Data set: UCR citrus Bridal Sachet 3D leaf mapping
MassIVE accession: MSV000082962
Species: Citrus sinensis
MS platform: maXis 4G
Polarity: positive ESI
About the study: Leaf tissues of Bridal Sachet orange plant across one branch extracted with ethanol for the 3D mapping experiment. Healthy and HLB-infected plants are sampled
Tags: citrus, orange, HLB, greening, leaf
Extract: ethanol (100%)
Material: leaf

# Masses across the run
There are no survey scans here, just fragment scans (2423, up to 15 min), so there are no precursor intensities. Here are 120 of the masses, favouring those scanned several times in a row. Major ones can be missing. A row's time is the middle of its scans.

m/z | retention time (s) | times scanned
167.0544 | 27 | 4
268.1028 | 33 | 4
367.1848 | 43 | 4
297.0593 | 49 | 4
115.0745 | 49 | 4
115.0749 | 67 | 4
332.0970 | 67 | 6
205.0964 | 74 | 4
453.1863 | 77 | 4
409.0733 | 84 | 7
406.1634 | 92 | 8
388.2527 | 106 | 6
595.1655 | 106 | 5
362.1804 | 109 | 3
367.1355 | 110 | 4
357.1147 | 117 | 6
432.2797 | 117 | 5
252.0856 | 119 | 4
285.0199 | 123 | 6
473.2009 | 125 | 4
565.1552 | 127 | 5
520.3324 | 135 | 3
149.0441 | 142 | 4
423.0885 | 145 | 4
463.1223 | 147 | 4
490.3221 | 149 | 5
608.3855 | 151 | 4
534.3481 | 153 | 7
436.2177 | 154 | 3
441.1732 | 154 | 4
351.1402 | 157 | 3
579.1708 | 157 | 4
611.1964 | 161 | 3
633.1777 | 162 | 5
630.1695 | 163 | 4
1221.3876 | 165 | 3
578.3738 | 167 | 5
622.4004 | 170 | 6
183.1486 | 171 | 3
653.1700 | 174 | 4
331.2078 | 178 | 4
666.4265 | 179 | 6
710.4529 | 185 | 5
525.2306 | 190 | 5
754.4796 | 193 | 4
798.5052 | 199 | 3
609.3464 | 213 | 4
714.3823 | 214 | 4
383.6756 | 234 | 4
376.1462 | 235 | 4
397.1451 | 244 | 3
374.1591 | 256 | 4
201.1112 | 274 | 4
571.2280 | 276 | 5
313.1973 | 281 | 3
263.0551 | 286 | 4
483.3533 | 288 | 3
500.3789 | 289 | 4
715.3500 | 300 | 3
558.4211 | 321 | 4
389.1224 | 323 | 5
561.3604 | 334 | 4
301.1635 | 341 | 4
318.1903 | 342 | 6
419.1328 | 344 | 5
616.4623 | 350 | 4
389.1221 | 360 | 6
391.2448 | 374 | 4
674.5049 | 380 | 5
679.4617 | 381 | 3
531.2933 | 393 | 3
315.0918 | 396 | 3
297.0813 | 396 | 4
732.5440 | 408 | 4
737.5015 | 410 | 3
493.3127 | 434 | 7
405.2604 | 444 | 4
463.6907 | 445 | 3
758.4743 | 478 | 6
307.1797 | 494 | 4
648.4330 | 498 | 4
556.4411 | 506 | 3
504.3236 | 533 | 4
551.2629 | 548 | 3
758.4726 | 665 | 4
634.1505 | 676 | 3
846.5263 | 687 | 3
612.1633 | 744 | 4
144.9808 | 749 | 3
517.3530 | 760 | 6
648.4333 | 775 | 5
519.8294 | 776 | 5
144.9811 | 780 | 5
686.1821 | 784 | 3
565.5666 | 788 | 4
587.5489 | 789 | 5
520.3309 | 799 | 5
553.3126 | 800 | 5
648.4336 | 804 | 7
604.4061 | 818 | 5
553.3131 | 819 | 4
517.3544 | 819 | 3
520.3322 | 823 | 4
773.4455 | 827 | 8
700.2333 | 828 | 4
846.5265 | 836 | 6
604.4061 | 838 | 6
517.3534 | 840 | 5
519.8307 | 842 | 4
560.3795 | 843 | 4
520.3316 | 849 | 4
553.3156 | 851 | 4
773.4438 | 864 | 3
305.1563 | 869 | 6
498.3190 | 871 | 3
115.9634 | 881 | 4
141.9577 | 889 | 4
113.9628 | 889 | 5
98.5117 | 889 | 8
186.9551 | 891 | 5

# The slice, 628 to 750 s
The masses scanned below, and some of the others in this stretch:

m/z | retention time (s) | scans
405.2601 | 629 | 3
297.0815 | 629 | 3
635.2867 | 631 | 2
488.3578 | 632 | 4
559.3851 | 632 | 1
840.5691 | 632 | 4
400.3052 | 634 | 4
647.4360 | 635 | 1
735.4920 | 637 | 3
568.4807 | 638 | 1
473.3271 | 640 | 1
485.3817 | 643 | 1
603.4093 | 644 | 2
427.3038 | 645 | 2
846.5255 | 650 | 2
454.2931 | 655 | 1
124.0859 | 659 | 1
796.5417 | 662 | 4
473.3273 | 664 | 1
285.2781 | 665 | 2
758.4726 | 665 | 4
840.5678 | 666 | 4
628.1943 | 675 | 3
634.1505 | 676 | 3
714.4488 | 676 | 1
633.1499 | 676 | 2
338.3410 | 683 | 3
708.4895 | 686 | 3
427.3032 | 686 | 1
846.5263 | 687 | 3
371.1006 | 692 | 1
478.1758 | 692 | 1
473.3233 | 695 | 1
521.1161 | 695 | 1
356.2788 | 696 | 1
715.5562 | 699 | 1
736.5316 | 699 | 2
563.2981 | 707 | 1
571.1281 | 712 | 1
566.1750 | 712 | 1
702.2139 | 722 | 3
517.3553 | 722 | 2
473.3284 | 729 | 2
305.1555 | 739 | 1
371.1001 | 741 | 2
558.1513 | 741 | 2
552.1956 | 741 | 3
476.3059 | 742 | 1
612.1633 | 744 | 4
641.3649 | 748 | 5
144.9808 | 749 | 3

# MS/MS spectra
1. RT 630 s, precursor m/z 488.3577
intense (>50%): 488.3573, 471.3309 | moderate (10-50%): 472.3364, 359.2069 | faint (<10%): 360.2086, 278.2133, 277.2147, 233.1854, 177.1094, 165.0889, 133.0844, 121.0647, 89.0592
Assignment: Likely CC(C)(C)CC(C)(C)c1ccc(OCCOCCOCCOCCOCCOCCO)cc1 (C26H46O7, [M+NH4]+). Confidence 0.75. Class: Benzene and substituted derivatives.
Possible structures for C26H46O7 [M+NH4]+ (probability): CC(C)(C)CC(C)(C)c1ccc(OCCOCCOCCOCCOCCOCCO)cc1: 0.75; something else: 0.25
Peak formulas, by exact mass: 121.0647 = C8H9O+; 165.0889 = C10H13O2+; 359.2069 = C18H31O7+ (*c1ccc(OCCOCCOCCOCCOCCOCCO)cc1); 471.3309 = C26H47O7+ (NH3 lost); 488.3573 = C26H50NO7+ precursor

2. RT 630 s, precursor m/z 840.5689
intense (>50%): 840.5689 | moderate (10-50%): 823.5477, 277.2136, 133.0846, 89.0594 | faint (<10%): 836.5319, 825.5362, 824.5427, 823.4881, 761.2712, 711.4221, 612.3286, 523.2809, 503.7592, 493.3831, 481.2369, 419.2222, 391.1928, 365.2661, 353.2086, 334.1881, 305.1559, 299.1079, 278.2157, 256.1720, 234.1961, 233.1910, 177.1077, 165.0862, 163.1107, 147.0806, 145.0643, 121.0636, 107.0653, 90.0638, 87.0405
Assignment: Best ion formula, uncertain: C42H82NO15+. A better scan would help confirm this. Confidence 0.74.
Peak formulas, by exact mass: 89.0594 = C4H9O2+; 121.0636 = C8H9O+; 133.0846 = C6H13O3+; 145.0643 = C10H9O+; 147.0806 = C10H11O+; 163.1107 = C11H15O+; 233.1910 = C16H25O+; 277.2136 = C18H29O2+; 299.1079 = C21H15O2+; 305.1559 = C14H25O7+; 353.2086 = C23H29O3+; 365.2661 = C22H37O4+; 391.1928 = C18H31O9+; 840.5689 = C42H82NO15+ precursor

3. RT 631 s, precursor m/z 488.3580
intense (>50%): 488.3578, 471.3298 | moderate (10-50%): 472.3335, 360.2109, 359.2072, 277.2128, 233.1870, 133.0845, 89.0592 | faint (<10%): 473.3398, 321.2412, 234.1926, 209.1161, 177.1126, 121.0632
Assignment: Likely CC(C)(C)CC(C)(C)c1ccc(OCCOCCOCCOCCOCCOCCO)cc1 (C26H46O7, [M+NH4]+). Confidence 0.75. Class: Benzene and substituted derivatives.
Possible structures for C26H46O7 [M+NH4]+ (probability): CC(C)(C)CC(C)(C)c1ccc(OCCOCCOCCOCCOCCOCCO)cc1: 0.75; something else: 0.25
Peak formulas, by exact mass: 121.0632 = C8H9O+; 209.1161 = C12H17O3+; 233.1870 = C16H25O+ (*CCOc1ccc(C(C)(C)CC(C)(C)C)cc1); 359.2072 = C18H31O7+ (*c1ccc(OCCOCCOCCOCCOCCOCCO)cc1); 471.3298 = C26H47O7+ (NH3 lost); 488.3578 = C26H50NO7+ precursor

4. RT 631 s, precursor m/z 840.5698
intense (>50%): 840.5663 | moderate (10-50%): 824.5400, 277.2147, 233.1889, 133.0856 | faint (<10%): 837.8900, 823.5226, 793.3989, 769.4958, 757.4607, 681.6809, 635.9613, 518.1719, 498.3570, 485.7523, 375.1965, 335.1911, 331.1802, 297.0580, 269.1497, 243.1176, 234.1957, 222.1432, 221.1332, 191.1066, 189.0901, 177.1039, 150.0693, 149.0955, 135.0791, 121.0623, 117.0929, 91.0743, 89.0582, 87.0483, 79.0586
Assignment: Best ion formula, uncertain: C42H82NO15+. A better scan would help confirm this. Confidence 0.78.
Possible structures for C42H78O15 [M+NH4]+ (probability): Triton X-100.14, CC(C)(C)CC(C)(C)c1ccc(OCCOCCOCCOCCOCCOCCOCCOCCOCCOCCOCCOCCOCCOCCO)cc1: 0.10; CCCCCCCCc1ccc(OCCOCCOCCOCCOCCOCCOCCOCCOCCOCCOCCOCCOCCOCCO)cc1: 0.06; something else: 0.84
Peak formulas, by exact mass: 89.0582 = C4H9O2+; 91.0743 = C4H11O2+; 133.0856 = C6H13O3+; 135.0791 = C9H11O+; 149.0955 = C10H13O+; 189.0901 = C12H13O2+; 191.1066 = C12H15O2+; 221.1332 = C17H17+; 233.1889 = C16H25O+; 243.1176 = C19H15+; 277.2147 = C18H29O2+; 297.0580 = C13H13O8+; 498.3570 = C24H52NO9+; 769.4958 = C38H73O15+ (C4H9N lost); 824.5400 = C41H78NO15+ (CH4 lost); 840.5663 = C42H82NO15+ precursor

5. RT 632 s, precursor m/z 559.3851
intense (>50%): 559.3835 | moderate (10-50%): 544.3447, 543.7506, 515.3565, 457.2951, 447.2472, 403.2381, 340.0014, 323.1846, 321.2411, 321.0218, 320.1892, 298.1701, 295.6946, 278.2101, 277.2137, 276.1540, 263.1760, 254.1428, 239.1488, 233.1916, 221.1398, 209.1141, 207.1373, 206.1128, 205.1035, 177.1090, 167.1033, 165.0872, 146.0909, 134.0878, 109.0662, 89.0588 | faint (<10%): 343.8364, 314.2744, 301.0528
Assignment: Best ion formula, uncertain: C30H55O9+. A better scan would help confirm this.

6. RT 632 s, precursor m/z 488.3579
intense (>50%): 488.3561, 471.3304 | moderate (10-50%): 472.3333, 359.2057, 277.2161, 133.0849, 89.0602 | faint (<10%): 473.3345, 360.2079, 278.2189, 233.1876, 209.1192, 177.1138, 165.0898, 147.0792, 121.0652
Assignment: Likely CC(C)(C)CC(C)(C)c1ccc(OCCOCCOCCOCCOCCOCCO)cc1 (C26H46O7, [M+NH4]+). Confidence 0.75. Class: Benzene and substituted derivatives.
Possible structures for C26H46O7 [M+NH4]+ (probability): CC(C)(C)CC(C)(C)c1ccc(OCCOCCOCCOCCOCCOCCO)cc1: 0.75; something else: 0.25
Peak formulas, by exact mass: 121.0652 = C8H9O+; 147.0792 = C10H11O+; 165.0898 = C10H13O2+; 233.1876 = C16H25O+ (*CCOc1ccc(C(C)(C)CC(C)(C)C)cc1); 359.2057 = C18H31O7+ (*c1ccc(OCCOCCOCCOCCOCCOCCO)cc1); 471.3304 = C26H47O7+ (NH3 lost); 488.3561 = C26H50NO7+ precursor

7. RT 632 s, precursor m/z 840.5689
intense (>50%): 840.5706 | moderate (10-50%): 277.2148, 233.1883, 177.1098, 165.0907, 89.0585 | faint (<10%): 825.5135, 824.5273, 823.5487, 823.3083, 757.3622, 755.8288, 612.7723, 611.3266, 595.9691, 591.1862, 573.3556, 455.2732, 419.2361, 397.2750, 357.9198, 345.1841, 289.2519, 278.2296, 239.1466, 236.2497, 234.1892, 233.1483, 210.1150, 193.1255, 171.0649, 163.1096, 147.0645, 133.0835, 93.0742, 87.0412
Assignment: Best ion formula, uncertain: C42H82NO15+. A better scan would help confirm this. Confidence 0.78.
Possible structures for C42H78O15 [M+NH4]+ (probability): Triton X-100.14, CC(C)(C)CC(C)(C)c1ccc(OCCOCCOCCOCCOCCOCCOCCOCCOCCOCCOCCOCCOCCOCCO)cc1: 0.10; CCCCCCCCc1ccc(OCCOCCOCCOCCOCCOCCOCCOCCOCCOCCOCCOCCOCCOCCO)cc1: 0.06; something else: 0.84
Peak formulas, by exact mass: 89.0585 = C4H9O2+; 147.0645 = C6H11O4+; 163.1096 = C11H15O+; 165.0907 = C10H13O2+; 171.0649 = C8H11O4+; 177.1098 = C8H17O4+; 233.1883 = C16H25O+; 239.1466 = C10H23O6+; 277.2148 = C18H29O2+; 278.2296 = C14H32NO4+; 289.2519 = C20H33O+; 345.1841 = C24H25O2+; 419.2361 = C31H31O+; 611.3266 = C28H51O14+; 824.5273 = C41H78NO15+ (CH4 lost); 840.5706 = C42H82NO15+ precursor

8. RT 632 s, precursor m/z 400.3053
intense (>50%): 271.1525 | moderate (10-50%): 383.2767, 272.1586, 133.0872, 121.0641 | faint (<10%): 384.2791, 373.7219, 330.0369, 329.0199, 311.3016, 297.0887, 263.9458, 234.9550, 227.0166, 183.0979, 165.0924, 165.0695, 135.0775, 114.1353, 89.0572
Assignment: [M+NH4]+ of C22H38O5; best candidate, uncertain: Triton X-45(n=4), CC(C)(C)CC(C)(C)c1ccc(OCCOCCOCCOCCO)cc1. A better scan would help confirm this. Confidence 0.65.
Possible structures for C22H38O5 [M+NH4]+ (probability): Triton X-45(n=4), CC(C)(C)CC(C)(C)c1ccc(OCCOCCOCCOCCO)cc1: 0.65; something else: 0.35
Peak formulas, by exact mass: 121.0641 = C8H9O+; 165.0695 = C13H9+; 271.1525 = C14H23O5+; 383.2767 = C22H39O5+ (NH3 lost)

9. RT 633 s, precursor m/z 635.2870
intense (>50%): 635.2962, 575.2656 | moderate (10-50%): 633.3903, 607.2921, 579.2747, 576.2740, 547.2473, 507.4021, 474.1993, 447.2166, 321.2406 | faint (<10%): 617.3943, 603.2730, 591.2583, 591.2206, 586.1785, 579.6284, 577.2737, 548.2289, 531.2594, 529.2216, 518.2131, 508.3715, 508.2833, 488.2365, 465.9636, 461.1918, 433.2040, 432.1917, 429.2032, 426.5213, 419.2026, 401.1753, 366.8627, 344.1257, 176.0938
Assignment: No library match. No confident formula. Losses from the precursor: CO to 607.2921, C2H4O2 to 575.2656.

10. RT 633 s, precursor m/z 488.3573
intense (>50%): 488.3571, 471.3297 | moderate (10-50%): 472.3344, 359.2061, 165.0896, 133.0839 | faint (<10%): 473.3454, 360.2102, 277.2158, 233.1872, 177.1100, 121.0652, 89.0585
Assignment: Likely CC(C)(C)CC(C)(C)c1ccc(OCCOCCOCCOCCOCCOCCO)cc1 (C26H46O7, [M+NH4]+). Confidence 0.75. Class: Benzene and substituted derivatives.
Possible structures for C26H46O7 [M+NH4]+ (probability): CC(C)(C)CC(C)(C)c1ccc(OCCOCCOCCOCCOCCOCCO)cc1: 0.75; something else: 0.25
Peak formulas, by exact mass: 121.0652 = C8H9O+; 165.0896 = C10H13O2+; 233.1872 = C16H25O+ (*CCOc1ccc(C(C)(C)CC(C)(C)C)cc1); 359.2061 = C18H31O7+ (*c1ccc(OCCOCCOCCOCCOCCOCCO)cc1); 471.3297 = C26H47O7+ (NH3 lost); 488.3571 = C26H50NO7+ precursor

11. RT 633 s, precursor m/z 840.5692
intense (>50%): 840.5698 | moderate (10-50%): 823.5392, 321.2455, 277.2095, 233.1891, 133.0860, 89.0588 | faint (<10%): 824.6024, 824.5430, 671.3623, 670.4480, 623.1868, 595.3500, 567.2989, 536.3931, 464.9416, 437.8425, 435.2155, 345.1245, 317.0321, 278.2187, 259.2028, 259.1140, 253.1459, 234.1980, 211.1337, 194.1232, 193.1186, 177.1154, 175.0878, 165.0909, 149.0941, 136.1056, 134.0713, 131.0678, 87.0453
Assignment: Best ion formula, uncertain: C42H82NO15+. A better scan would help confirm this. Confidence 0.78.
Possible structures for C42H78O15 [M+NH4]+ (probability): Triton X-100.14, CC(C)(C)CC(C)(C)c1ccc(OCCOCCOCCOCCOCCOCCOCCOCCOCCOCCOCCOCCOCCOCCO)cc1: 0.10; CCCCCCCCc1ccc(OCCOCCOCCOCCOCCOCCOCCOCCOCCOCCOCCOCCOCCOCCO)cc1: 0.06; something else: 0.84
Peak formulas, by exact mass: 89.0588 = C4H9O2+; 133.0860 = C6H13O3+; 149.0941 = C10H13O+; 165.0909 = C10H13O2+; 211.1337 = C12H19O3+; 233.1891 = C16H25O+; 259.2028 = C18H27O+; 317.0321 = C8H13O13+; 345.1245 = C26H17O+; 435.2155 = C27H31O5+; 567.2989 = C26H47O13+; 823.5392 = C42H79O15+ (NH3 lost); 840.5698 = C42H82NO15+ precursor

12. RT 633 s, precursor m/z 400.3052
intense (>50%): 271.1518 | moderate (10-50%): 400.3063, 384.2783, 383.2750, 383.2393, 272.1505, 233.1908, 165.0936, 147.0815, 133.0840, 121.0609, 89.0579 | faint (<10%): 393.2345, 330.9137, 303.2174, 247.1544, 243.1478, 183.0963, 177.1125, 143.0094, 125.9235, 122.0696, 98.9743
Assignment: The ion is C22H42NO5+. A better scan would help confirm this. Confidence 0.95.
Peak formulas, by exact mass: 247.1544 = C12H23O5+; 271.1518 = C14H23O5+; 272.1505 = C13H22NO5+; 303.2174 = C16H31O5+ (C6H11N lost); 383.2750 = C22H39O5+ (NH3 lost); 400.3063 = C22H42NO5+ precursor

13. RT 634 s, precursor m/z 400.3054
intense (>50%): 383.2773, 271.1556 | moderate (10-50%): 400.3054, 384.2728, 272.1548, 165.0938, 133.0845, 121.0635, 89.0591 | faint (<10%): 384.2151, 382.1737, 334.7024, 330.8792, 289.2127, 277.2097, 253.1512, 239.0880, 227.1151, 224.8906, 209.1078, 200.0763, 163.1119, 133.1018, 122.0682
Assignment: [M+NH4]+ of C22H38O5; best candidate, uncertain: Triton X-45(n=4), CC(C)(C)CC(C)(C)c1ccc(OCCOCCOCCOCCO)cc1. Confidence 0.65. Class: Benzene and substituted derivatives.
Possible structures for C22H38O5 [M+NH4]+ (probability): Triton X-45(n=4), CC(C)(C)CC(C)(C)c1ccc(OCCOCCOCCOCCO)cc1: 0.65; something else: 0.35
Peak formulas, by exact mass: 121.0635 = C8H9O+; 133.1018 = C10H13+; 163.1119 = C11H15O+; 271.1556 = C14H23O5+; 289.2127 = C19H29O2+; 383.2773 = C22H39O5+ (NH3 lost); 384.2728 = C21H38NO5+ (CH4 lost); 400.3054 = C22H42NO5+ precursor

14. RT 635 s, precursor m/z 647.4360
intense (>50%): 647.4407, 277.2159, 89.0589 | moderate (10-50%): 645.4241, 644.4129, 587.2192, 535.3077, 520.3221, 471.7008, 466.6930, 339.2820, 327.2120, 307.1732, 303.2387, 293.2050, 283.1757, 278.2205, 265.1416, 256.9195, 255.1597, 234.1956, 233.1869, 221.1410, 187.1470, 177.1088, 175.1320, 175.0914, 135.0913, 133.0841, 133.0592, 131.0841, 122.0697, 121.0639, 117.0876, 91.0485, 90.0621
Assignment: Best ion formula, uncertain: C34H63O11+. Confidence 0.81.
Possible structures for C34H62O11 [M+H]+ (probability): Oxtoxynol-10, CC(C)(C)CC(C)(C)c1ccc(OCCOCCOCCOCCOCCOCCOCCOCCOCCOCCO)cc1: 0.19; CC(C)(C)c1ccc(OCCOCCOCCOCCOCCOCCOCCOCCOCCOCCO)c(C(C)(C)C)c1: 0.18; CC(C)CCCCCc1ccccc1OCCOCCOCCOCCOCCOCCOCCOCCOCCOCCO: 0.06; CCCCCCCCc1ccccc1OCCOCCOCCOCCOCCOCCOCCOCCOCCOCCO: 0.04; CCCCCCCCc1ccc(OCCOCCOCCOCCOCCOCCOCCOCCOCCOCCO)cc1: 0.04; something else: 0.49
Peak formulas, by exact mass: 89.0589 = C4H9O2+; 121.0639 = C8H9O+; 131.0841 = C10H11+; 133.0841 = C6H13O3+; 175.1320 = C9H19O3+; 187.1470 = C14H19+; 233.1869 = C16H25O+; 255.1597 = C14H23O4+; 265.1416 = C15H21O4+; 277.2159 = C18H29O2+; 283.1757 = C12H27O7+; 307.1732 = C14H27O7+; 327.2120 = C25H27+; 535.3077 = C26H47O11+; 647.4407 = C34H63O11+ precursor

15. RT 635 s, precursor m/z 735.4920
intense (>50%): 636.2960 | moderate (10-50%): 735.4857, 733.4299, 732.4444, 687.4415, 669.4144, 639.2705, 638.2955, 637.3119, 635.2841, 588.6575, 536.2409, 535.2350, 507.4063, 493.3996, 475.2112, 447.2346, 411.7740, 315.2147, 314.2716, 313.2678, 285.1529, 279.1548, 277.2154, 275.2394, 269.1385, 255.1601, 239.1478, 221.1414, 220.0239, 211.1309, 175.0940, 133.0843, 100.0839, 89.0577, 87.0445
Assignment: Best ion formula, uncertain: C38H71O13+. A better scan would help confirm this. Much of the strong signal is not assigned to this ion.

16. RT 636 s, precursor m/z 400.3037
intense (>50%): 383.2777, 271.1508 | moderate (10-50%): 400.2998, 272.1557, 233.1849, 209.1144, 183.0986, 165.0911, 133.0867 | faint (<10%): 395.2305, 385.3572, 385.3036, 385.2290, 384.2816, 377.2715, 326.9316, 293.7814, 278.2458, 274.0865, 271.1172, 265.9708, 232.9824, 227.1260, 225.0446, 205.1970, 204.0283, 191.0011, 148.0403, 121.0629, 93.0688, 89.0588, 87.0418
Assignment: Best ion formula, uncertain: C22H42NO5+. Confidence 0.68.
Peak formulas, by exact mass: 93.0688 = C7H9+; 121.0629 = C8H9O+; 148.0403 = C8H6NO2+; 165.0911 = C10H13O2+; 209.1144 = C12H17O3+; 227.1260 = C12H19O4+; 271.1508 = C14H23O5+; 278.2458 = C18H32NO+; 383.2777 = C22H39O5+ (NH3 lost); 400.2998 = C22H42NO5+ precursor

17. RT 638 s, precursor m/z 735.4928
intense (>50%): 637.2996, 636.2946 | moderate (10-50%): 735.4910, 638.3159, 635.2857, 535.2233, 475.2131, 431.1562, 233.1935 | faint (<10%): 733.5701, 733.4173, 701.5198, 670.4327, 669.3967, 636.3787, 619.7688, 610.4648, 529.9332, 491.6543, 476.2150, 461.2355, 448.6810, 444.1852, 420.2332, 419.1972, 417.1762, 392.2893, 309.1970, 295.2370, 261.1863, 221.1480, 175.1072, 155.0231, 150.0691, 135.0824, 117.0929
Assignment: Best ion formula, uncertain: C38H71O13+. A better scan would help confirm this. Much of the strong signal is not assigned to this ion.

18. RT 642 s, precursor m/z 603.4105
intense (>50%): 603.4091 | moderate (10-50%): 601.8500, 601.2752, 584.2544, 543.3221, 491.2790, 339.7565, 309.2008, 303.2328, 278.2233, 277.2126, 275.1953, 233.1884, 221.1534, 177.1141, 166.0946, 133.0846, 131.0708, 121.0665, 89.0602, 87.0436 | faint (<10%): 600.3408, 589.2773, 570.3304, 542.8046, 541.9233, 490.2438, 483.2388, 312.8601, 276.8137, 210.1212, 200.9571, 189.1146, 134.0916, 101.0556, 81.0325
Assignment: The ion is C32H59O10+. Another ion of the same compound would help confirm this.

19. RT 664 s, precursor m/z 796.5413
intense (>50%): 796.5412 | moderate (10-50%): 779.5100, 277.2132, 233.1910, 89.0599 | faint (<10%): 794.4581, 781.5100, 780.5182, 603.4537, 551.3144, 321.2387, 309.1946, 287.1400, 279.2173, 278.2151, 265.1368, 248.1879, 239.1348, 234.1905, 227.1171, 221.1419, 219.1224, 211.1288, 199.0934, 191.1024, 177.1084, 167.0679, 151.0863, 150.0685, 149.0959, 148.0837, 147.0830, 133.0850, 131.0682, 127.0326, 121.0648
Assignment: Ion C40H78NO14+, likely [M+NH4]+ of C40H74O14; structure open. Confidence 0.91.
Possible structures for C40H74O14 [M+NH4]+ (probability): Triton X-100.13, CC(C)(C)CC(C)(C)c1ccc(OCCOCCOCCOCCOCCOCCOCCOCCOCCOCCOCCOCCOCCO)cc1: 0.50; CCCCCCCCc1ccc(OCCOCCOCCOCCOCCOCCOCCOCCOCCOCCOCCOCCOCCO)cc1: 0.11; something else: 0.39
Peak formulas, by exact mass: 89.0599 = C4H9O2+; 121.0648 = C8H9O+; 133.0850 = C6H13O3+; 149.0959 = C10H13O+; 219.1224 = C10H19O5+; 233.1910 = C16H25O+; 277.2132 = C18H29O2+; 287.1400 = C21H19O+; 321.2387 = C20H33O3+; 779.5100 = C40H75O14+ (NH3 lost); 796.5412 = C40H78NO14+ precursor

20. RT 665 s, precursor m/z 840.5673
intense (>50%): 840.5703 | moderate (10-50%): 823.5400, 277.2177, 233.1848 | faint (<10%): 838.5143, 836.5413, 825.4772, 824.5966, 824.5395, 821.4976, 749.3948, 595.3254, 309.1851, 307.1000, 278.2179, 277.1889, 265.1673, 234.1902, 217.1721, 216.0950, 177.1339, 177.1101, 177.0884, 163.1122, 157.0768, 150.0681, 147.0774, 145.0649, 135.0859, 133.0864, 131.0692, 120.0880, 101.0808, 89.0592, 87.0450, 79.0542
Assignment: The ion is C42H82NO15+. Confidence 0.94.
Peak formulas, by exact mass: 79.0542 = C6H7+; 87.0450 = C4H7O2+; 89.0592 = C4H9O2+; 131.0692 = C6H11O3+; 133.0864 = C6H13O3+; 145.0649 = C10H9O+; 163.1122 = C11H15O+; 177.1101 = C8H17O4+; 277.2177 = C18H29O2+; 307.1000 = C12H19O9+; 309.1851 = C21H25O2+; 595.3254 = C28H51O13+; 823.5400 = C42H79O15+ (NH3 lost); 824.5395 = C41H78NO15+ (CH4 lost); 840.5703 = C42H82NO15+ precursor

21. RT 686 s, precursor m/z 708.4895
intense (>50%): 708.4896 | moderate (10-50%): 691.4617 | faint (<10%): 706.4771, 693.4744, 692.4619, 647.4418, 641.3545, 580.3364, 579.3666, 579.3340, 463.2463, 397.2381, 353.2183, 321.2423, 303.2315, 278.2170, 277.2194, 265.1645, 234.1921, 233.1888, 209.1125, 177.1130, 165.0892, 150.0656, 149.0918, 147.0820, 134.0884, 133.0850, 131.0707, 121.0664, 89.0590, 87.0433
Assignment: The ion is C36H70NO12+. Confidence 0.98.
Peak formulas, by exact mass: 87.0433 = C4H7O2+; 89.0590 = C4H9O2+; 131.0707 = C6H11O3+; 133.0850 = C6H13O3+; 165.0892 = C10H13O2+; 177.1130 = C8H17O4+; 233.1888 = C16H25O+; 265.1645 = C12H25O6+; 303.2315 = C20H31O2+; 321.2423 = C20H33O3+; 397.2381 = C18H37O9+; 579.3340 = C28H51O12+; 579.3666 = C29H55O11+; 691.4617 = C36H67O12+ (NH3 lost); 692.4619 = C35H66NO12+ (CH4 lost); 708.4896 = C36H70NO12+ precursor

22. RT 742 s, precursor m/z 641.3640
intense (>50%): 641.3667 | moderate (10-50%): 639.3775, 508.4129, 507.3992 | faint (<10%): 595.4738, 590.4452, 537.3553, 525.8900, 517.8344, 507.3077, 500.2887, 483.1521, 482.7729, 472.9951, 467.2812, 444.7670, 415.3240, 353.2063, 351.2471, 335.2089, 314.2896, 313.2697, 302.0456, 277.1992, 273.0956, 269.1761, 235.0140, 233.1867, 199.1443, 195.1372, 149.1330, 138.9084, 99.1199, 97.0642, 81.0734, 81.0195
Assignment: Ion C32H58KO10+, likely [M+K]+ of C32H58O10; structure open. Another ion of the same compound would help confirm this. Confidence 0.90.
Peak formulas, by exact mass: 97.0642 = C6H9O+; 149.1330 = C11H17+; 195.1372 = C12H19O2+; 235.0140 = C13H8KO2+; 269.1761 = C15H25O4+; 273.0956 = C12H17O7+; 277.1992 = C14H29O5+; 313.2697 = C19H37O3+; 353.2063 = C18H34KO4+; 467.2812 = C22H43O10+; 507.3077 = C27H48KO6+; 507.3992 = C31H55O5+; 537.3553 = C29H54KO6+; 641.3667 = C32H58KO10+ precursor

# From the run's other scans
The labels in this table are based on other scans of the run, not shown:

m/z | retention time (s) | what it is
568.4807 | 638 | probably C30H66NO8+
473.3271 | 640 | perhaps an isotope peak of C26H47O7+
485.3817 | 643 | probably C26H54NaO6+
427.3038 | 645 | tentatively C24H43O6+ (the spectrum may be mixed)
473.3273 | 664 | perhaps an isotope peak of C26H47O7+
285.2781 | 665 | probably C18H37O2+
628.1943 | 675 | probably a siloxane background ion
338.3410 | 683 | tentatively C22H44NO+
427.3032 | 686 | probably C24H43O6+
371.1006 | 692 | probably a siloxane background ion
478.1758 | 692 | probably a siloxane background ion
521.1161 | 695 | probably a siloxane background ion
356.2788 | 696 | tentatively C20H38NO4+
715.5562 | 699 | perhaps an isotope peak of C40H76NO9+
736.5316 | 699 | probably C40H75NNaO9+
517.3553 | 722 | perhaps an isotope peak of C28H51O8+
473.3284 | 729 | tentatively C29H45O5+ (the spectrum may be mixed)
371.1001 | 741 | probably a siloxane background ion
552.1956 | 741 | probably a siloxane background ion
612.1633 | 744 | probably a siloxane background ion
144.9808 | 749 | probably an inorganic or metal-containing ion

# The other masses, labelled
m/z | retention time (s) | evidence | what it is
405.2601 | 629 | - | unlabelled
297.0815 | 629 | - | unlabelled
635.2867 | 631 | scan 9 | unlabelled
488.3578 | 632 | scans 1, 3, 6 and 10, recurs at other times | likely CC(C)(C)CC(C)(C)c1ccc(OCCOCCOCCOCCOCCOCCO)cc1, C26H46O7 [M+NH4]+, usually a lab contaminant (perhaps background, or a peak's tail)
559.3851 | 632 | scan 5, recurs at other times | tentatively C30H55O9+ (perhaps background, or a peak's tail)
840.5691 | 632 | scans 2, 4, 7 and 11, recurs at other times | tentatively C42H82NO15+ (perhaps background, or a peak's tail)
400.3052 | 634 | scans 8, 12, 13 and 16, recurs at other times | tentatively Triton X-45(n=4), C22H38O5 [M+NH4]+, usually a lab contaminant (perhaps background, or a peak's tail)
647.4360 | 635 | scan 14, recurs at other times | tentatively C34H63O11+ (perhaps background, or a peak's tail)
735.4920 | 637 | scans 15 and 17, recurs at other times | tentatively C38H71O13+ (the spectrum may be mixed) (perhaps background, or a peak's tail)
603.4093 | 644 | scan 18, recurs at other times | probably C32H59O10+ (perhaps background, or a peak's tail)
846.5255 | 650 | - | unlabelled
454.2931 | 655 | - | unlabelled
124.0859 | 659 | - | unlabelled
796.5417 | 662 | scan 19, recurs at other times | probably C40H74O14 [M+NH4]+ (perhaps background, or a peak's tail)
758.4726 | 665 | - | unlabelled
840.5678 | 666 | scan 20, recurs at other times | C42H82NO15+ (perhaps background, or a peak's tail)
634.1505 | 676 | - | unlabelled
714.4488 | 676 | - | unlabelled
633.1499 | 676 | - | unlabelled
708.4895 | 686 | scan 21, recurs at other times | C36H70NO12+ (perhaps background, or a peak's tail)
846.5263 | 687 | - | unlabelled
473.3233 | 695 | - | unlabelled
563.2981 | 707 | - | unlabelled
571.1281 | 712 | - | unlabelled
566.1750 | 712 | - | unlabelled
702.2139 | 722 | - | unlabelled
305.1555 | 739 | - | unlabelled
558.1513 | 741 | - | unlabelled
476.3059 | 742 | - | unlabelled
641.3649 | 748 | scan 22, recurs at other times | probably C32H58O10 [M+K]+ (perhaps background, or a peak's tail)